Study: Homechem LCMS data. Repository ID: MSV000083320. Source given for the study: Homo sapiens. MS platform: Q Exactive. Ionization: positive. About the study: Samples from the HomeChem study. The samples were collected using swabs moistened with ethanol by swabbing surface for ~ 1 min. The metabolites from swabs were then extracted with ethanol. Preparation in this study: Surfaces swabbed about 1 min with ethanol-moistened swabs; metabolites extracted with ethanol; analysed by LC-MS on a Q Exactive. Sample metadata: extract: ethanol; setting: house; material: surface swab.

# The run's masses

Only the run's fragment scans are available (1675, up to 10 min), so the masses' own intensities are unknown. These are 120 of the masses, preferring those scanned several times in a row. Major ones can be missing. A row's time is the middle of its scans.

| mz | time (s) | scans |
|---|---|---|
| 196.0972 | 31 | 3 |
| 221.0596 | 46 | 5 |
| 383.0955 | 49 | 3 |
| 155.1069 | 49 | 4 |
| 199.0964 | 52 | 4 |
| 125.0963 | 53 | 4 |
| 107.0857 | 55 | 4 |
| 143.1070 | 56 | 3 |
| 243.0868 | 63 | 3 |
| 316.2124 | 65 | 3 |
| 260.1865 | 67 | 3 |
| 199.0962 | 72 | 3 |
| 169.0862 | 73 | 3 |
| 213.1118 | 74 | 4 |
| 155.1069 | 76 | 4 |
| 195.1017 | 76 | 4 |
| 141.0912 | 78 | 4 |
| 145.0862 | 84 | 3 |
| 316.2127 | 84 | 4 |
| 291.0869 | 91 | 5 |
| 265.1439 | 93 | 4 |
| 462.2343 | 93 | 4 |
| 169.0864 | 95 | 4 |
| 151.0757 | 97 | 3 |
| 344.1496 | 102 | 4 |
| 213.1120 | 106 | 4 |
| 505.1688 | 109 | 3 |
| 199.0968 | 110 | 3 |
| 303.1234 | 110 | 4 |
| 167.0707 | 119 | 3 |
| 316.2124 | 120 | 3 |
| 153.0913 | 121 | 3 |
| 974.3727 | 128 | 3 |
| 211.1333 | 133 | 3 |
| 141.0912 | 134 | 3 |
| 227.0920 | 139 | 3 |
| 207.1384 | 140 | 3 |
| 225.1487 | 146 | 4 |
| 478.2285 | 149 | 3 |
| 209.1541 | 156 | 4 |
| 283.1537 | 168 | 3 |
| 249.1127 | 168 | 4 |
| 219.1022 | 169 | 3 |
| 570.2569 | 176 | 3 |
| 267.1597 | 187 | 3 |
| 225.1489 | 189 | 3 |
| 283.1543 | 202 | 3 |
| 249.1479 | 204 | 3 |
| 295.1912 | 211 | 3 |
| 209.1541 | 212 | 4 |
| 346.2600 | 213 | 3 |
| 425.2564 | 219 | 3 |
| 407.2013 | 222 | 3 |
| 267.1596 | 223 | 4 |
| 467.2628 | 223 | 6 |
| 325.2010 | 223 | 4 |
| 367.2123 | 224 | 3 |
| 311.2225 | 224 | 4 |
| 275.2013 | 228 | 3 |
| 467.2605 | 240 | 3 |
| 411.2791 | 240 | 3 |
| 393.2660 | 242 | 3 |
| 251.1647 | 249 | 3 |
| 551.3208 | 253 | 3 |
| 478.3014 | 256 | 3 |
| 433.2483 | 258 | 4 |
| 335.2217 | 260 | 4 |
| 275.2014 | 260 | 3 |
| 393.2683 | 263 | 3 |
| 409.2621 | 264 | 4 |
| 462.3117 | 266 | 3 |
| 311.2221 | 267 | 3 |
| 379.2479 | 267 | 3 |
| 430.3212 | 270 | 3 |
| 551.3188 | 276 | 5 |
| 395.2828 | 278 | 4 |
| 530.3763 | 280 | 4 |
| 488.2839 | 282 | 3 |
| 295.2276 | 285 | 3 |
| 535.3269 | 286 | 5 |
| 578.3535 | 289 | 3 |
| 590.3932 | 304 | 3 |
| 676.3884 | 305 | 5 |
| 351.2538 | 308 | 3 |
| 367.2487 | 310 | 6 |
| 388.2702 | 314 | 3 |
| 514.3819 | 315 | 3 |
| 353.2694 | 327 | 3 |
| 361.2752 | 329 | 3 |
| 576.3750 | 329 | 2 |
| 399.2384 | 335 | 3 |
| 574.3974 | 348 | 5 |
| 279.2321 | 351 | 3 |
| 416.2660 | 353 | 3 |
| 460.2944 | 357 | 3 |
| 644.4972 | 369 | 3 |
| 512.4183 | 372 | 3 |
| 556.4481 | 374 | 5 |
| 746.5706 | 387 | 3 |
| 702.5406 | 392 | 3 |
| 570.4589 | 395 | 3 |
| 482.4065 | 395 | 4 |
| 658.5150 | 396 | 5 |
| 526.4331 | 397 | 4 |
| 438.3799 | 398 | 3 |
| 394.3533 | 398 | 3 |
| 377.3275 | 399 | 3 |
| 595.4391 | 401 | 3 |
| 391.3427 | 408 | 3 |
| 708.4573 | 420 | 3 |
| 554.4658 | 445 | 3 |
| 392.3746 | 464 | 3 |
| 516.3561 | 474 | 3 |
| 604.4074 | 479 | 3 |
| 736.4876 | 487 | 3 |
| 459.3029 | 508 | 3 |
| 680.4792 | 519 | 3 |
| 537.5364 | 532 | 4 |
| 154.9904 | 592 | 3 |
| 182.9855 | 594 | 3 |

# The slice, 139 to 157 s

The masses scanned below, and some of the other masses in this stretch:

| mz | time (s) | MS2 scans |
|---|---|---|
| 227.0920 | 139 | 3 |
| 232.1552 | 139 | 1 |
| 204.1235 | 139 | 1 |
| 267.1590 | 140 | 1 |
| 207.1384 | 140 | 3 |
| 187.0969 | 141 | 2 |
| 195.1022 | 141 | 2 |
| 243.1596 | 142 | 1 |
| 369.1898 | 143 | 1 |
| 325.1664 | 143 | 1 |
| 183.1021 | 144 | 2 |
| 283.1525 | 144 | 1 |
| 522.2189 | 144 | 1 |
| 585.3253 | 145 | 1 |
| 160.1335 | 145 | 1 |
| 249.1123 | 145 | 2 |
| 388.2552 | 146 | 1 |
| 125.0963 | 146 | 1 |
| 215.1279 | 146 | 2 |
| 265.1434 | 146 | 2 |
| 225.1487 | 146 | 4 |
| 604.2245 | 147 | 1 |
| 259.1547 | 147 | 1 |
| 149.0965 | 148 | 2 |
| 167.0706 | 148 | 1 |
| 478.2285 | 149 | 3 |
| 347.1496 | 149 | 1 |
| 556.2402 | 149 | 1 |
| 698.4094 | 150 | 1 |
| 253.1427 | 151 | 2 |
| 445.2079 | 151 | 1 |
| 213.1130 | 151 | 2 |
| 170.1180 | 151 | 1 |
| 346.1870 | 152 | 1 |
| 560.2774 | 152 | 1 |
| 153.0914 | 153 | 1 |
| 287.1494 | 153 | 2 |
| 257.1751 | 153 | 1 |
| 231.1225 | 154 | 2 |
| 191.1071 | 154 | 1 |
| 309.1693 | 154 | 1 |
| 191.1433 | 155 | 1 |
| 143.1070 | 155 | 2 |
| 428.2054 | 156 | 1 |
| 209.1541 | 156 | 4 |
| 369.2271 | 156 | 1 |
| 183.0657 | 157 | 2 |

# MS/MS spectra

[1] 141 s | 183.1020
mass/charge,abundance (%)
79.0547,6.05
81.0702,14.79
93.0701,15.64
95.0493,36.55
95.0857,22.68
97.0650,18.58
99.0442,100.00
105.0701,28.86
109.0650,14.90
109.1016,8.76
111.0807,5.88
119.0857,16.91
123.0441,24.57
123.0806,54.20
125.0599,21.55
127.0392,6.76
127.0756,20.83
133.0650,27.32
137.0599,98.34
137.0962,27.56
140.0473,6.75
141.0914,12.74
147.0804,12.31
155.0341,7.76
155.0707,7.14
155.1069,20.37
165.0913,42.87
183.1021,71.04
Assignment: The ion is C10H15O3+.
Peak assignments: 79.0547 C6H7+ | 81.0702 C6H9+ | 93.0701 C7H9+ (C3H6O3 lost) | 95.0493 C6H7O+ (C4H8O2 lost) | 95.0857 C7H11+ (C3H4O3 lost) | 97.0650 C6H9O+ (C4H6O2 lost) | 99.0442 C5H7O2+ (C5H8O lost) | 105.0701 C8H9+ (C2H6O3 lost) | 109.0650 C7H9O+ (C3H6O2 lost) | 109.1016 C8H13+ (C2H2O3 lost) | 111.0807 C7H11O+ (C3H4O2 lost) | 119.0857 C9H11+ (CH2O2 + H2O lost) | 123.0441 C7H7O2+ (C3H8O lost) | 123.0806 C8H11O+ (C2H4O2 lost) | 125.0599 C7H9O2+ (C3H6O lost) | 127.0392 C6H7O3+ (C4H8 lost) | 127.0756 C7H11O2+ (C3H4O lost) | 133.0650 C9H9O+ | 137.0599 C8H9O2+ (C2H6O lost) | 137.0962 C9H13O+ (CH2O2 lost) | 141.0914 C8H13O2+ (C2H2O lost) | 147.0804 C10H11O+ (2 H2O lost) | 155.0707 C8H11O3+ (C2H4 lost) | 155.1069 C9H15O2+ (CO lost) | 165.0913 C10H13O2+ (H2O lost) | 183.1021 precursor

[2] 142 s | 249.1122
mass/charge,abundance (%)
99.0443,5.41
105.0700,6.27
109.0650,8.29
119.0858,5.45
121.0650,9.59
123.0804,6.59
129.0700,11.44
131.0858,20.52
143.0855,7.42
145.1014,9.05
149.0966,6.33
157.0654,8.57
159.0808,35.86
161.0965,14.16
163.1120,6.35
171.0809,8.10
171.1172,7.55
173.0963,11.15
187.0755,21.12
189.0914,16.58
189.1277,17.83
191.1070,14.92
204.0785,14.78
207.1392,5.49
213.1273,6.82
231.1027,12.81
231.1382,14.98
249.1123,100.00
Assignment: The ion is C14H17O4+.
Peak assignments: 99.0443 C5H7O2+ | 105.0700 C8H9+ | 109.0650 C7H9O+ | 119.0858 C9H11+ | 121.0650 C8H9O+ | 123.0804 C8H11O+ | 129.0700 C10H9+ | 131.0858 C10H11+ | 143.0855 C11H11+ | 145.1014 C11H13+ | 149.0966 C10H13O+ | 157.0654 C11H9O+ (C3H8O3 lost) | 159.0808 C11H11O+ (C3H6O3 lost) | 161.0965 C11H13O+ (C3H4O3 lost) | 163.1120 C11H15O+ (C3H2O3 lost) | 171.0809 C12H11O+ (C2H6O3 lost) | 171.1172 C13H15+ (CH2O4 lost) | 173.0963 C12H13O+ (C2H4O3 lost) | 187.0755 C12H11O2+ (C2H6O2 lost) | 189.0914 C12H13O2+ (C2H4O2 lost) | 191.1070 C12H15O2+ (C2H2O2 lost) | 204.0785 C12H12O3+• | 231.1027 C14H15O3+ (H2O lost) | 249.1123 precursor

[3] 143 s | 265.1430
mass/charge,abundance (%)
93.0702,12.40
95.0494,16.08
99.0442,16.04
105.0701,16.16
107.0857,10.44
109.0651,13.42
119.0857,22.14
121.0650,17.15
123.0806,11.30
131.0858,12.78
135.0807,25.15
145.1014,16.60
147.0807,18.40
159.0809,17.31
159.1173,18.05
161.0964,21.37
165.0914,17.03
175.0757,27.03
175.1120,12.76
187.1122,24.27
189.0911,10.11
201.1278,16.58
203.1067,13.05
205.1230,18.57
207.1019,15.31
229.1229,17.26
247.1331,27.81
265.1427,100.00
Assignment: The ion is C15H21O4+.
Peak assignments: 93.0702 C7H9+ | 95.0494 C6H7O+ | 99.0442 C5H7O2+ | 105.0701 C8H9+ | 107.0857 C8H11+ | 109.0651 C7H9O+ | 119.0857 C9H11+ | 121.0650 C8H9O+ | 123.0806 C8H11O+ | 131.0858 C10H11+ | 145.1014 C11H13+ | 147.0807 C10H11O+ | 159.0809 C11H11O+ | 159.1173 C12H15+ | 161.0964 C11H13O+ | 165.0914 C10H13O2+ | 175.0757 C11H11O2+ (C4H10O2 lost) | 175.1120 C12H15O+ (C3H6O3 lost) | 187.1122 C13H15O+ (C2H6O3 lost) | 189.0911 C12H13O2+ (C3H8O2 lost) | 201.1278 C14H17O+ (CH2O2 + H2O lost) | 203.1067 C13H15O2+ (C2H6O2 lost) | 205.1230 C13H17O2+ (C2H4O2 lost) | 207.1019 C12H15O3+ (C3H6O lost) | 229.1229 C15H17O2+ (2 H2O lost) | 247.1331 C15H19O3+ (H2O lost) | 265.1427 precursor

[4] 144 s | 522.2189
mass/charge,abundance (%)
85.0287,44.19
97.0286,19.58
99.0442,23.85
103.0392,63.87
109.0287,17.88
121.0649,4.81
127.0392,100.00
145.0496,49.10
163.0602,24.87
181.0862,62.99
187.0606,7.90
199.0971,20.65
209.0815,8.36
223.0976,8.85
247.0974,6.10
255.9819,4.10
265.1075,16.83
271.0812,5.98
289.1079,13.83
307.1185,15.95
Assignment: Likely formula C22H32O13 ([M+NH4]+, ion C22H36NO13+).
Peak assignments: 85.0287 C4H5O2+ | 97.0286 C5H5O2+ | 99.0442 C5H7O2+ | 103.0392 C4H7O3+ | 109.0287 C6H5O2+ | 121.0649 C8H9O+ | 127.0392 C6H7O3+ | 145.0496 C6H9O4+ | 163.0602 C6H11O5+ | 181.0862 C10H13O3+ | 187.0606 C8H11O5+ | 199.0971 C10H15O4+ | 209.0815 C11H13O4+ | 223.0976 C12H15O4+ | 247.0974 C14H15O4+ | 265.1075 C14H17O5+ | 271.0812 C12H15O7+

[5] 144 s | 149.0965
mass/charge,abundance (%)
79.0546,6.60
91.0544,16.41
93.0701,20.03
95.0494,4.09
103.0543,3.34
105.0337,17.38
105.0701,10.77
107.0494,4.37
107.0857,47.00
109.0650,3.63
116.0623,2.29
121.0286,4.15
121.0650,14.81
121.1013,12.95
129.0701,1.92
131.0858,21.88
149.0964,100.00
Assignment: The ion is C10H13O+.
Peak assignments: 79.0546 C6H7+ (C4H6O lost) | 91.0544 C7H7+ (C3H6O lost) | 93.0701 C7H9+ (C3H4O lost) | 95.0494 C6H7O+ (C4H6 lost) | 103.0543 C8H7+ (C2H6O lost) | 105.0337 C7H5O+ (C3H8 lost) | 105.0701 C8H9+ (C2H4O lost) | 107.0494 C7H7O+ (C3H6 lost) | 107.0857 C8H11+ (C2H2O lost) | 109.0650 C7H9O+ (C3H4 lost) | 121.0650 C8H9O+ (C2H4 lost) | 131.0858 C10H11+ (H2O lost) | 149.0964 precursor

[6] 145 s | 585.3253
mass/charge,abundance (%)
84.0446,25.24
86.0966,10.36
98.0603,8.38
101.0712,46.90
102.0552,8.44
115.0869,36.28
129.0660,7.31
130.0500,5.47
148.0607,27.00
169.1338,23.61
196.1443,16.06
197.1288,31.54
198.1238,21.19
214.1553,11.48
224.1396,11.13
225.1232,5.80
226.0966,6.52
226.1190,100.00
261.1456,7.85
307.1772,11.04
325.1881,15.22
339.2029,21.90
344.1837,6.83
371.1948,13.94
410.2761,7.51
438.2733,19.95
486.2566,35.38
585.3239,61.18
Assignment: [M+H]+ of C26H44N6O9; a weak lead is CC(C)CC(NC(=O)C(CCC(N)=O)NC(=O)C1CCCN1C(=O)C(N)C(C)C)C(=O)NC(CCC(=O)O)C(=O)O or something close to it.
Possible structures for C26H44N6O9 [M+H]+ (probability): CC(C)CC(NC(=O)C(CCC(N)=O)NC(=O)C1CCCN1C(=O)C(N)C(C)C)C(=O)NC(CCC(=O)O)C(=O)O (0.13) | something else (0.87)
Peak assignments: 84.0446 C4H6NO+ | 86.0966 C5H12N+ | 98.0603 C5H8NO+ | 101.0712 C4H9N2O+ | 102.0552 C4H8NO2+ | 115.0869 C5H11N2O+ | 129.0660 C5H9N2O2+ | 130.0500 C5H8NO3+ | 148.0607 C5H10NO4+ | 169.1338 C9H17N2O+ | 196.1443 C10H18N3O+ | 197.1288 C10H17N2O2+ | 198.1238 C9H16N3O2+ | 214.1553 C10H20N3O2+ | 224.1396 C11H18N3O2+ | 225.1232 C11H17N2O3+ | 226.1190 C10H16N3O3+ | 325.1881 C15H25N4O4+ | 486.2566 C21H36N5O8+ (C5H9NO lost) | 585.3239 precursor

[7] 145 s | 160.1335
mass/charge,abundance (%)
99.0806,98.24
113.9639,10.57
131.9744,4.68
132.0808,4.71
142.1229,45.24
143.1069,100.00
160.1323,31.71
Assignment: The ion is C8H18NO2+.
Peak assignments: 99.0806 C6H11O+ (C2H7NO lost) | 142.1229 C8H16NO+ (H2O lost) | 143.1069 C8H15O2+ (NH3 lost) | 160.1323 precursor

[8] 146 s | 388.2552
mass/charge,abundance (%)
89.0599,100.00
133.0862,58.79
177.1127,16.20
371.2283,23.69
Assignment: C16H34O9, seen as [M+NH4]+; assigned to Octaethylene glycol, OCCOCCOCCOCCOCCOCCOCCOCCO.
Possible structures for C16H34O9 [M+NH4]+ (probability): Octaethylene glycol, OCCOCCOCCOCCOCCOCCOCCOCCO (0.91) | something else (0.09)
Peak assignments: 89.0599 C4H9O2+ (*CCOCCO) | 133.0862 C6H13O3+ (*CCOCCOCCO) | 177.1127 C8H17O4+ (*CCOCCOCCOCCO) | 371.2283 C16H35O9+ (NH3 lost)

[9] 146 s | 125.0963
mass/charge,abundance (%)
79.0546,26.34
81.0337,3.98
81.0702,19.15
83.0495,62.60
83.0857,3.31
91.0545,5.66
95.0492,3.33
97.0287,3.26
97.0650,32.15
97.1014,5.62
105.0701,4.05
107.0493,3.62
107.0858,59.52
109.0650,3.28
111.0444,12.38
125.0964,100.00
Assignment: The ion is C8H13O+. May be an in-source fragment.
Peak assignments: 79.0546 C6H7+ (C2H6O lost) | 81.0337 C5H5O+ (C3H8 lost) | 81.0702 C6H9+ (C2H4O lost) | 83.0495 C5H7O+ (C3H6 lost) | 83.0857 C6H11+ (C2H2O lost) | 91.0545 C7H7+ | 95.0492 C6H7O+ (C2H6 lost) | 97.0650 C6H9O+ (C2H4 lost) | 97.1014 C7H13+ (CO lost) | 107.0858 C8H11+ (H2O lost) | 109.0650 C7H9O+ (CH4 lost)

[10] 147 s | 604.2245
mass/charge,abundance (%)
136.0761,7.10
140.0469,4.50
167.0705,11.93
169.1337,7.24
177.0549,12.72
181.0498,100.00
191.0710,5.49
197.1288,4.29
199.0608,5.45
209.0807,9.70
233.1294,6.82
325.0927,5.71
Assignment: Likely formula C26H34O15 ([M+NH4]+, ion C26H38NO15+).
Possible structures for C26H34O15 [M+NH4]+ (probability): COc1cc(C(=O)OCC2OC(OC(CO)C(O)c3cc(OC)c(O)c(OC)c3)C(O)C(O)C2O)cc(OC)c1O (0.45) | COc1cc(C(=O)OCC2OC(Oc3c(OC)cc(C(O)C(O)CO)cc3OC)C(O)C(O)C2O)cc(OC)c1O (in silico) (0.10) | something else (0.45)
Peak assignments: 167.0705 C9H11O3+ | 177.0549 C10H9O3+ | 181.0498 C9H9O4+ | 191.0710 C11H11O3+ | 199.0608 C9H11O5+ | 209.0807 C11H13O4+ | 325.0927 C15H17O8+

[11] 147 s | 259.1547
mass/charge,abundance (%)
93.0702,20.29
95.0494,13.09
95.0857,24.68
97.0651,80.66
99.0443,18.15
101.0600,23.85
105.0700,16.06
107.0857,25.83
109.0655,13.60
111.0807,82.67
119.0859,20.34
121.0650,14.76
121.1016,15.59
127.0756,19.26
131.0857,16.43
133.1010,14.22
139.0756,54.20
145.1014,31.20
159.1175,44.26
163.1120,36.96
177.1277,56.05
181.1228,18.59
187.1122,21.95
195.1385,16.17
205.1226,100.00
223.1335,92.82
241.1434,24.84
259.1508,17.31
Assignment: The ion is C13H23O5+.
Peak assignments: 93.0702 C7H9+ | 95.0494 C6H7O+ | 95.0857 C7H11+ | 97.0651 C6H9O+ | 99.0443 C5H7O2+ | 101.0600 C5H9O2+ | 105.0700 C8H9+ | 107.0857 C8H11+ | 109.0655 C7H9O+ | 111.0807 C7H11O+ | 119.0859 C9H11+ | 121.0650 C8H9O+ | 127.0756 C7H11O2+ | 131.0857 C10H11+ | 133.1010 C10H13+ | 139.0756 C8H11O2+ | 145.1014 C11H13+ | 159.1175 C12H15+ | 163.1120 C11H15O+ | 177.1277 C12H17O+ | 181.1228 C11H17O2+ (C2H6O3 lost) | 187.1122 C13H15O+ | 195.1385 C12H19O2+ (CH2O2 + H2O lost) | 205.1226 C13H17O2+ (3 H2O lost) | 223.1335 C13H19O3+ (2 H2O lost) | 241.1434 C13H21O4+ (H2O lost)

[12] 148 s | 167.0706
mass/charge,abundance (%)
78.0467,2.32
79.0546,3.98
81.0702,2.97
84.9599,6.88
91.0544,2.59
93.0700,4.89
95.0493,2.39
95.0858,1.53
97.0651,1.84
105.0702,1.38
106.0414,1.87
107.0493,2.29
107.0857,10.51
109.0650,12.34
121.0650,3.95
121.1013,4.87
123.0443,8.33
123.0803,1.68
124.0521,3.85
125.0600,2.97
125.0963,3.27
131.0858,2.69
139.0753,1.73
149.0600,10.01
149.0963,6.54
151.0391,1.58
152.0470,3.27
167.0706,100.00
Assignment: The ion is C9H11O3+.
Peak assignments: 78.0467 C6H6+• | 79.0546 C6H7+ (C3H4O3 lost) | 81.0702 C6H9+ (C3H2O3 lost) | 91.0544 C7H7+ (C2H4O3 lost) | 93.0700 C7H9+ (C2H2O3 lost) | 95.0493 C6H7O+ (C3H4O2 lost) | 95.0858 C7H11+ (C2O3 lost) | 97.0651 C6H9O+ (C3H2O2 lost) | 105.0702 C8H9+ (CH2O3 lost) | 106.0414 C7H6O+• | 107.0493 C7H7O+ (C2H4O2 lost) | 109.0650 C7H9O+ (C2H2O2 lost) | 121.0650 C8H9O+ (CH2O2 lost) | 123.0443 C7H7O2+ (C2H4O lost) | 123.0803 C8H11O+ (CO2 lost) | 124.0521 C7H8O2+• | 125.0600 C7H9O2+ (C2H2O lost) | 139.0753 C8H11O2+ (CO lost) | 149.0600 C9H9O2+ (H2O lost) | 151.0391 C8H7O3+ (CH4 lost) | 152.0470 C8H8O3+• | 167.0706 precursor

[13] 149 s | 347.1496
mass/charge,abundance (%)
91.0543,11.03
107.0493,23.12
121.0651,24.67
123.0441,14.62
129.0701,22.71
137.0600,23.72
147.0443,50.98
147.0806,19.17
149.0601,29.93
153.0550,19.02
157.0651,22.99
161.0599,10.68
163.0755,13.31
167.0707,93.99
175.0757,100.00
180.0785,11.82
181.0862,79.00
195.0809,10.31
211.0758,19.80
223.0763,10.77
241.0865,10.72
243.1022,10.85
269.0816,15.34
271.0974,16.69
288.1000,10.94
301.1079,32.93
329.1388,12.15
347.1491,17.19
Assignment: The ion is C19H23O6+.
Peak assignments: 91.0543 C7H7+ | 107.0493 C7H7O+ | 121.0651 C8H9O+ | 123.0441 C7H7O2+ | 129.0701 C10H9+ | 137.0600 C8H9O2+ | 147.0443 C9H7O2+ | 147.0806 C10H11O+ | 149.0601 C9H9O2+ | 153.0550 C8H9O3+ | 157.0651 C11H9O+ | 161.0599 C10H9O2+ | 163.0755 C10H11O2+ | 167.0707 C9H11O3+ | 175.0757 C11H11O2+ | 180.0785 C10H12O3+• | 181.0862 C10H13O3+ | 195.0809 C14H11O+ | 211.0758 C14H11O2+ | 241.0865 C15H13O3+ | 243.1022 C15H15O3+ | 269.0816 C16H13O4+ | 271.0974 C16H15O4+ (C3H8O2 lost) | 288.1000 C16H16O5+• | 301.1079 C17H17O5+ (C2H6O lost) | 329.1388 C19H21O5+ (H2O lost) | 347.1491 precursor

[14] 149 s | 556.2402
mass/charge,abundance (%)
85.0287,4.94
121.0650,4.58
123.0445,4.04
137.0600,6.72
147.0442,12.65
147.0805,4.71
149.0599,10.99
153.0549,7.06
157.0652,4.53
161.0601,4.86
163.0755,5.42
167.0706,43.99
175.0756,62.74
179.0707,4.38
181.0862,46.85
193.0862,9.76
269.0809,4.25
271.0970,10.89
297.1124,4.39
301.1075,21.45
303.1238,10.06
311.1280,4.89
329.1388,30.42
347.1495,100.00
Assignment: Likely formula C26H34O12 ([M+NH4]+, ion C26H38NO12+). Class: 2-arylbenzofuran flavonoids.
Peak assignments: 85.0287 C4H5O2+ | 121.0650 C8H9O+ | 123.0445 C7H7O2+ | 137.0600 C8H9O2+ | 147.0442 C9H7O2+ | 147.0805 C10H11O+ | 149.0599 C9H9O2+ | 153.0549 C8H9O3+ | 157.0652 C11H9O+ | 161.0601 C10H9O2+ | 163.0755 C10H11O2+ | 167.0706 C9H11O3+ | 175.0756 C11H11O2+ | 179.0707 C10H11O3+ | 181.0862 C10H13O3+ | 193.0862 C11H13O3+ | 269.0809 C16H13O4+ | 271.0970 C16H15O4+ | 297.1124 C18H17O4+ | 301.1075 C17H17O5+ | 303.1238 C17H19O5+ | 329.1388 C19H21O5+ | 347.1495 C19H23O6+

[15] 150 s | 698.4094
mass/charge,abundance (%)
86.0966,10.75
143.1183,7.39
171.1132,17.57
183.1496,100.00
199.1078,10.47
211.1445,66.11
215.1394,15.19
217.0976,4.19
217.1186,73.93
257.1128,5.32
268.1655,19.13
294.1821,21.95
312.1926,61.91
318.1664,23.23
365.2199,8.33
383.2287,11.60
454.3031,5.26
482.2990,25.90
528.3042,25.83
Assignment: Likely formula C32H55N7O10 ([M+H]+, ion C32H56N7O10+).
Peak assignments: 86.0966 C5H12N+ | 143.1183 C7H15N2O+ | 171.1132 C8H15N2O2+ | 183.1496 C10H19N2O+ | 199.1078 C9H15N2O3+ | 211.1445 C11H19N2O2+ | 215.1394 C10H19N2O3+ | 217.0976 C12H13N2O2+ | 217.1186 C9H17N2O4+ | 257.1128 C11H17N2O5+ | 268.1655 C13H22N3O3+ | 294.1821 C15H24N3O3+ | 365.2199 C18H29N4O4+ | 528.3042 C24H42N5O8+

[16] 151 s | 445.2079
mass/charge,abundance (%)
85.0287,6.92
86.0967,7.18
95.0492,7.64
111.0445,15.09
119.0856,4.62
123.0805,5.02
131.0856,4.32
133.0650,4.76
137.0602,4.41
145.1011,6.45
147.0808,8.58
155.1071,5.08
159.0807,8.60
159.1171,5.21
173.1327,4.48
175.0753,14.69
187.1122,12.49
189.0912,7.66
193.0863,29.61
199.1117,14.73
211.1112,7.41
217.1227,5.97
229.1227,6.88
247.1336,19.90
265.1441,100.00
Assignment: C21H32O10, [M+H]+: CC(C=CC1(O)C2(C)COC1(C)CC(OC1OC(CO)C(O)C(O)C1O)C2)=CC(=O)O or an isomer (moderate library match).
Peak assignments: 85.0287 C4H5O2+ | 95.0492 C6H7O+ | 111.0445 C6H7O2+ | 119.0856 C9H11+ | 123.0805 C8H11O+ | 131.0856 C10H11+ | 133.0650 C9H9O+ | 145.1011 C11H13+ | 147.0808 C10H11O+ | 159.0807 C11H11O+ | 159.1171 C12H15+ | 173.1327 C13H17+ | 175.0753 C11H11O2+ | 187.1122 C13H15O+ | 189.0912 C12H13O2+ | 193.0863 C11H13O3+ | 199.1117 C14H15O+ | 211.1112 C15H15O+ | 217.1227 C14H17O2+ | 229.1227 C15H17O2+ | 247.1336 C15H19O3+ | 265.1441 C15H21O4+

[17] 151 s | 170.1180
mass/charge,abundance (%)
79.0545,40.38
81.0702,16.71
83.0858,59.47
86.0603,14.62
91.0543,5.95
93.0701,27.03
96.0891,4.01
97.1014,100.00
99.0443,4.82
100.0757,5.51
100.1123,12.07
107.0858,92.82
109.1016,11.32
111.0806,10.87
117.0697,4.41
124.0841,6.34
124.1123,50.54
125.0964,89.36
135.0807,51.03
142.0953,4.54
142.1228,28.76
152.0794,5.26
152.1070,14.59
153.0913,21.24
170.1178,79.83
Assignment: The ion is C9H16NO2+.
Possible structures for C9H17NO3 [M+H-H2O]+ (probability): 9-amino-9-oxononanoic acid, NC(=O)CCCCCCCC(=O)O (0.10) | something else (0.90)
Peak assignments: 79.0545 C6H7+ (C3H9NO2 lost) | 81.0702 C6H9+ (C3H7NO2 lost) | 83.0858 C6H11+ (C3H5NO2 lost) | 86.0603 C4H8NO+ (C5H8O lost) | 91.0543 C7H7+ | 93.0701 C7H9+ (C2H7NO2 lost) | 97.1014 C7H13+ (C2H3NO2 lost) | 99.0443 C5H7O2+ (C4H9N lost) | 100.0757 C5H10NO+ (C4H6O lost) | 100.1123 C6H14N+ (C3H2O2 lost) | 107.0858 C8H11+ (CH5NO2 lost) | 109.1016 C8H13+ (CH3NO2 lost) | 111.0806 C7H11O+ (C2H5NO lost) | 117.0697 C9H9+ (2 H2O + NH3 lost) | 124.1123 C8H14N+ (CH2O2 lost) | 142.1228 C8H16NO+ (CO lost) | 152.1070 C9H14NO+ (H2O lost) | 153.0913 C9H13O2+ (NH3 lost) | 170.1178 precursor

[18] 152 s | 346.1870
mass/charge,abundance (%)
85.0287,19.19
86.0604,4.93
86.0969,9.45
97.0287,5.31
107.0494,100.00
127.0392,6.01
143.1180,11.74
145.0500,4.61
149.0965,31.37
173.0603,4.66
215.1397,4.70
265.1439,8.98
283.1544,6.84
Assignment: The ion is C16H28NO7+.
Peak assignments: 85.0287 C4H5O2+ | 97.0287 C5H5O2+ | 107.0494 C7H7O+ | 127.0392 C6H7O3+ | 145.0500 C6H9O4+ | 149.0965 C10H13O+ | 173.0603 C11H9O2+ | 265.1439 C15H21O4+ | 283.1544 C15H23O5+ (CH5NO2 lost)

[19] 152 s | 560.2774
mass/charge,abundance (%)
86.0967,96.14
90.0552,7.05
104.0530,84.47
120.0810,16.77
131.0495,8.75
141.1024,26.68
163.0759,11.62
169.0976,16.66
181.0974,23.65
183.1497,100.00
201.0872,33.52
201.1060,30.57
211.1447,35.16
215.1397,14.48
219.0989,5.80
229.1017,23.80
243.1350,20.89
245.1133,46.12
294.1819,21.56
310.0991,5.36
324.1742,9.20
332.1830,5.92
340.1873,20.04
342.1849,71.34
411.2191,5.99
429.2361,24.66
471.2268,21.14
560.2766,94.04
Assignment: Fragments with one fitting formula: 169.0976 C8H13N2O2+, 141.1024 C7H13N2O+, 120.0810 C8H10N+, 90.0552 C3H8NO2+, 86.0967 C5H12N+. Commonly read as 120.0810 (phenylalanine immonium), 86.0967 (leucine or isoleucine immonium), though other structures fit.

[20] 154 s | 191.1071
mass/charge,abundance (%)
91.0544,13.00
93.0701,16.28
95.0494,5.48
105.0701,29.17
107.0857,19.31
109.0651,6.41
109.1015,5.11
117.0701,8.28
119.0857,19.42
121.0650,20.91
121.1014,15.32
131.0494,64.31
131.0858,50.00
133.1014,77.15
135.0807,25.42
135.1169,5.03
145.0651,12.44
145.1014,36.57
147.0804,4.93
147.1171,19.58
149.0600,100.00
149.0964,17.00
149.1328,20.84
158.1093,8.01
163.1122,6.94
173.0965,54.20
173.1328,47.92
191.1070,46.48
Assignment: The ion is C12H15O2+.
Peak assignments: 91.0544 C7H7+ | 93.0701 C7H9+ (C5H6O2 lost) | 95.0494 C6H7O+ (C6H8O lost) | 105.0701 C8H9+ (C4H6O2 lost) | 107.0857 C8H11+ (C4H4O2 lost) | 109.0651 C7H9O+ (C5H6O lost) | 109.1015 C8H13+ (C4H2O2 lost) | 117.0701 C9H9+ (C3H6O2 lost) | 119.0857 C9H11+ (C3H4O2 lost) | 121.0650 C8H9O+ (C4H6O lost) | 131.0494 C9H7O+ (C3H8O lost) | 131.0858 C10H11+ (C2H4O2 lost) | 133.1014 C10H13+ (C2H2O2 lost) | 135.1169 C10H15+ (C2O2 lost) | 145.0651 C10H9O+ (C2H6O lost) | 145.1014 C11H13+ (CH2O2 lost) | 147.0804 C10H11O+ (C2H4O lost) | 147.1171 C11H15+ (CO2 lost) | 149.0600 C9H9O2+ (C3H6 lost) | 149.0964 C10H13O+ (C2H2O lost) | 163.1122 C11H15O+ (CO lost) | 173.0965 C12H13O+ (H2O lost) | 191.1070 precursor

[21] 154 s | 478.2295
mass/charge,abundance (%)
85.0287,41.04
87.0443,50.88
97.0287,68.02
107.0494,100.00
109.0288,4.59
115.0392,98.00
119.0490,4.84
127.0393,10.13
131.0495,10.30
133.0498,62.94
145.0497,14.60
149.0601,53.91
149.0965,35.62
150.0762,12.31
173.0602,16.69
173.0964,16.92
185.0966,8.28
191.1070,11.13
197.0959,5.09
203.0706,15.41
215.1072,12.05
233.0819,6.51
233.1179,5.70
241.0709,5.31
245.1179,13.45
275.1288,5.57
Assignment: C21H32O11, [M+NH4]+, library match (level 2). SMILES CC(CCc1ccc(O)cc1)OC1OC(COC2OCC(O)(CO)C2O)C(O)C(O)C1O Regioisomers cannot be ruled out by MS2.
Peak assignments: 85.0287 C4H5O2+ | 87.0443 C4H7O2+ | 97.0287 C5H5O2+ | 107.0494 C7H7O+ | 109.0288 C6H5O2+ | 115.0392 C5H7O3+ | 127.0393 C6H7O3+ | 131.0495 C9H7O+ | 133.0498 C5H9O4+ | 145.0497 C6H9O4+ | 149.0601 C9H9O2+ | 149.0965 C10H13O+ | 150.0762 C5H12NO4+ | 173.0602 C11H9O2+ | 173.0964 C12H13O+ | 185.0966 C13H13O+ | 191.1070 C12H15O2+ | 197.0959 C14H13O+ | 203.0706 C12H11O3+ | 215.1072 C14H15O2+ | 233.0819 C13H13O4+ | 233.1179 C14H17O3+ | 241.0709 C11H13O6+ | 245.1179 C15H17O3+

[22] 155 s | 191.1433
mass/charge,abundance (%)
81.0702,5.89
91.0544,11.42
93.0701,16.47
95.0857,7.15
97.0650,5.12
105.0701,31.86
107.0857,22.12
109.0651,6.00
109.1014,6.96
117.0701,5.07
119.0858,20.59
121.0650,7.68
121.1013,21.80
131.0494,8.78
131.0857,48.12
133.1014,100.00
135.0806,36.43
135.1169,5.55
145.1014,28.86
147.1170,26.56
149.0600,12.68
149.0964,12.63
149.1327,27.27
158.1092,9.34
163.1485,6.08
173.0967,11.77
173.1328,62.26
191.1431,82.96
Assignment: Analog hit: b-Caryophyllene oxide | C=C1CCC2OC2(C)CCC2C1CC2(C)C | [M+H]+ | delta -30.0470 | -C2H6. That gives C13H18O ([M+H]+). Treat the relationship as a lead only.
Peak assignments: 81.0702 C6H9+ | 91.0544 C7H7+ | 93.0701 C7H9+ (C6H10O lost) | 95.0857 C7H11+ (C6H8O lost) | 97.0650 C6H9O+ (C7H10 lost) | 105.0701 C8H9+ (C5H10O lost) | 107.0857 C8H11+ (C5H8O lost) | 109.0651 C7H9O+ (C6H10 lost) | 109.1014 C8H13+ (C5H6O lost) | 117.0701 C9H9+ (C4H10O lost) | 119.0858 C9H11+ (C4H8O lost) | 121.0650 C8H9O+ (C5H10 lost) | 131.0857 C10H11+ (C3H8O lost) | 133.1014 C10H13+ (C3H6O lost) | 135.1169 C10H15+ (C3H4O lost) | 145.1014 C11H13+ (C2H6O lost) | 147.1170 C11H15+ (C2H4O lost) | 149.0964 C10H13O+ (C3H6 lost) | 149.1327 C11H17+ (C2H2O lost) | 163.1485 C12H19+ (CO lost) | 173.1328 C13H17+ (H2O lost) | 191.1431 precursor

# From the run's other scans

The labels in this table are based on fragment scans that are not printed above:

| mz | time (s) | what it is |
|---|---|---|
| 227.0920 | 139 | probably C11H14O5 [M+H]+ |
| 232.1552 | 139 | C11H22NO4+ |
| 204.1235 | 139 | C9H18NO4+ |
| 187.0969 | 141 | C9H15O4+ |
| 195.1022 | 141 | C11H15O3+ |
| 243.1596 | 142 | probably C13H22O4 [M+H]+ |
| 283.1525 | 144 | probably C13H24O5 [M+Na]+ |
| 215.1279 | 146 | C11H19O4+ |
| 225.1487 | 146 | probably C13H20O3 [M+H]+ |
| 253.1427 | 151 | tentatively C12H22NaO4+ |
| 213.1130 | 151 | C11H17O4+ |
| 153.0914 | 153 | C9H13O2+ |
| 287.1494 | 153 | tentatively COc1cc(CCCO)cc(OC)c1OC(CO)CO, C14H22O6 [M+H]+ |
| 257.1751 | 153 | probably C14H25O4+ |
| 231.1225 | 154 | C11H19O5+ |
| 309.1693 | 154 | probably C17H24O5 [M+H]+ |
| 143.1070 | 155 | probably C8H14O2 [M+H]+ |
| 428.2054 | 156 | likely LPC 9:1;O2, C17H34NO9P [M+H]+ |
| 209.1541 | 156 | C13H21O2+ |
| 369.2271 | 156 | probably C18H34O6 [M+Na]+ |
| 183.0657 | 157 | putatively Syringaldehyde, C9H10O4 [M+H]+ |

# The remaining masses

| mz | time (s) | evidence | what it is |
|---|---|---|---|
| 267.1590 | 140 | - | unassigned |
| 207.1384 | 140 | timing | probably [M+H-2H2O]+ of the molecule that gives 243.1596 (C13H22O4) |
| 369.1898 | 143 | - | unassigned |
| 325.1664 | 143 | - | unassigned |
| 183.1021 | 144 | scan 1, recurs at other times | C10H15O3+ (perhaps background, or a peak's tail) |
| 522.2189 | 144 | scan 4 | probably C22H32O13 [M+NH4]+ |
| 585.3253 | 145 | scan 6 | tentatively CC(C)CC(NC(=O)C(CCC(N)=O)NC(=O)C1CCCN1C(=O)C(N)C(C)C)C(=O)NC(CCC(=O)O)C(=O)O or an isomer, C26H44N6O9 [M+H]+ |
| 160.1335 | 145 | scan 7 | C8H18NO2+ |
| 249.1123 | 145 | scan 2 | C14H17O4+ |
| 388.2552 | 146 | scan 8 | Octaethylene glycol, C16H34O9 [M+NH4]+, usually a lab contaminant |
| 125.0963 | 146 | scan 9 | C8H13O+ |
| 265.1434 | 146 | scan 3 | C15H21O4+ |
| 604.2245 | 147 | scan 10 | probably C26H34O15 [M+NH4]+ |
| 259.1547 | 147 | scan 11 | C13H23O5+ |
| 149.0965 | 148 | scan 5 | C10H13O+ |
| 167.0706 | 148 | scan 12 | C9H11O3+ |
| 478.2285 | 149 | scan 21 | putatively CC(CCc1ccc(O)cc1)OC1OC(COC2OCC(O)(CO)C2O)C(O)C(O)C1O or an isomer, C21H32O11 [M+NH4]+ |
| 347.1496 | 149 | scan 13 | C19H23O6+ |
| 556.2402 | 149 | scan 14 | probably C26H34O12 [M+NH4]+ |
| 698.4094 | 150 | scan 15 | probably C32H55N7O10 [M+H]+ |
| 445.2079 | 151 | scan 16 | tentatively CC(C=CC1(O)C2(C)COC1(C)CC(OC1OC(CO)C(O)C(O)C1O)C2)=CC(=O)O or an isomer, C21H32O10 [M+H]+ |
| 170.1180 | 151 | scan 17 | C9H16NO2+ |
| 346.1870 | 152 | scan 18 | C16H28NO7+ |
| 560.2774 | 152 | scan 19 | unassigned |
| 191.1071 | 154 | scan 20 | C12H15O2+ |
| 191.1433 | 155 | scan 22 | probably C13H18O [M+H]+ |

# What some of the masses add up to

- At 142 s, 2 masses probably come from one molecule, C13H22O4: 243.1596 [M+H]+ and 207.1384 [M+H-2H2O]+.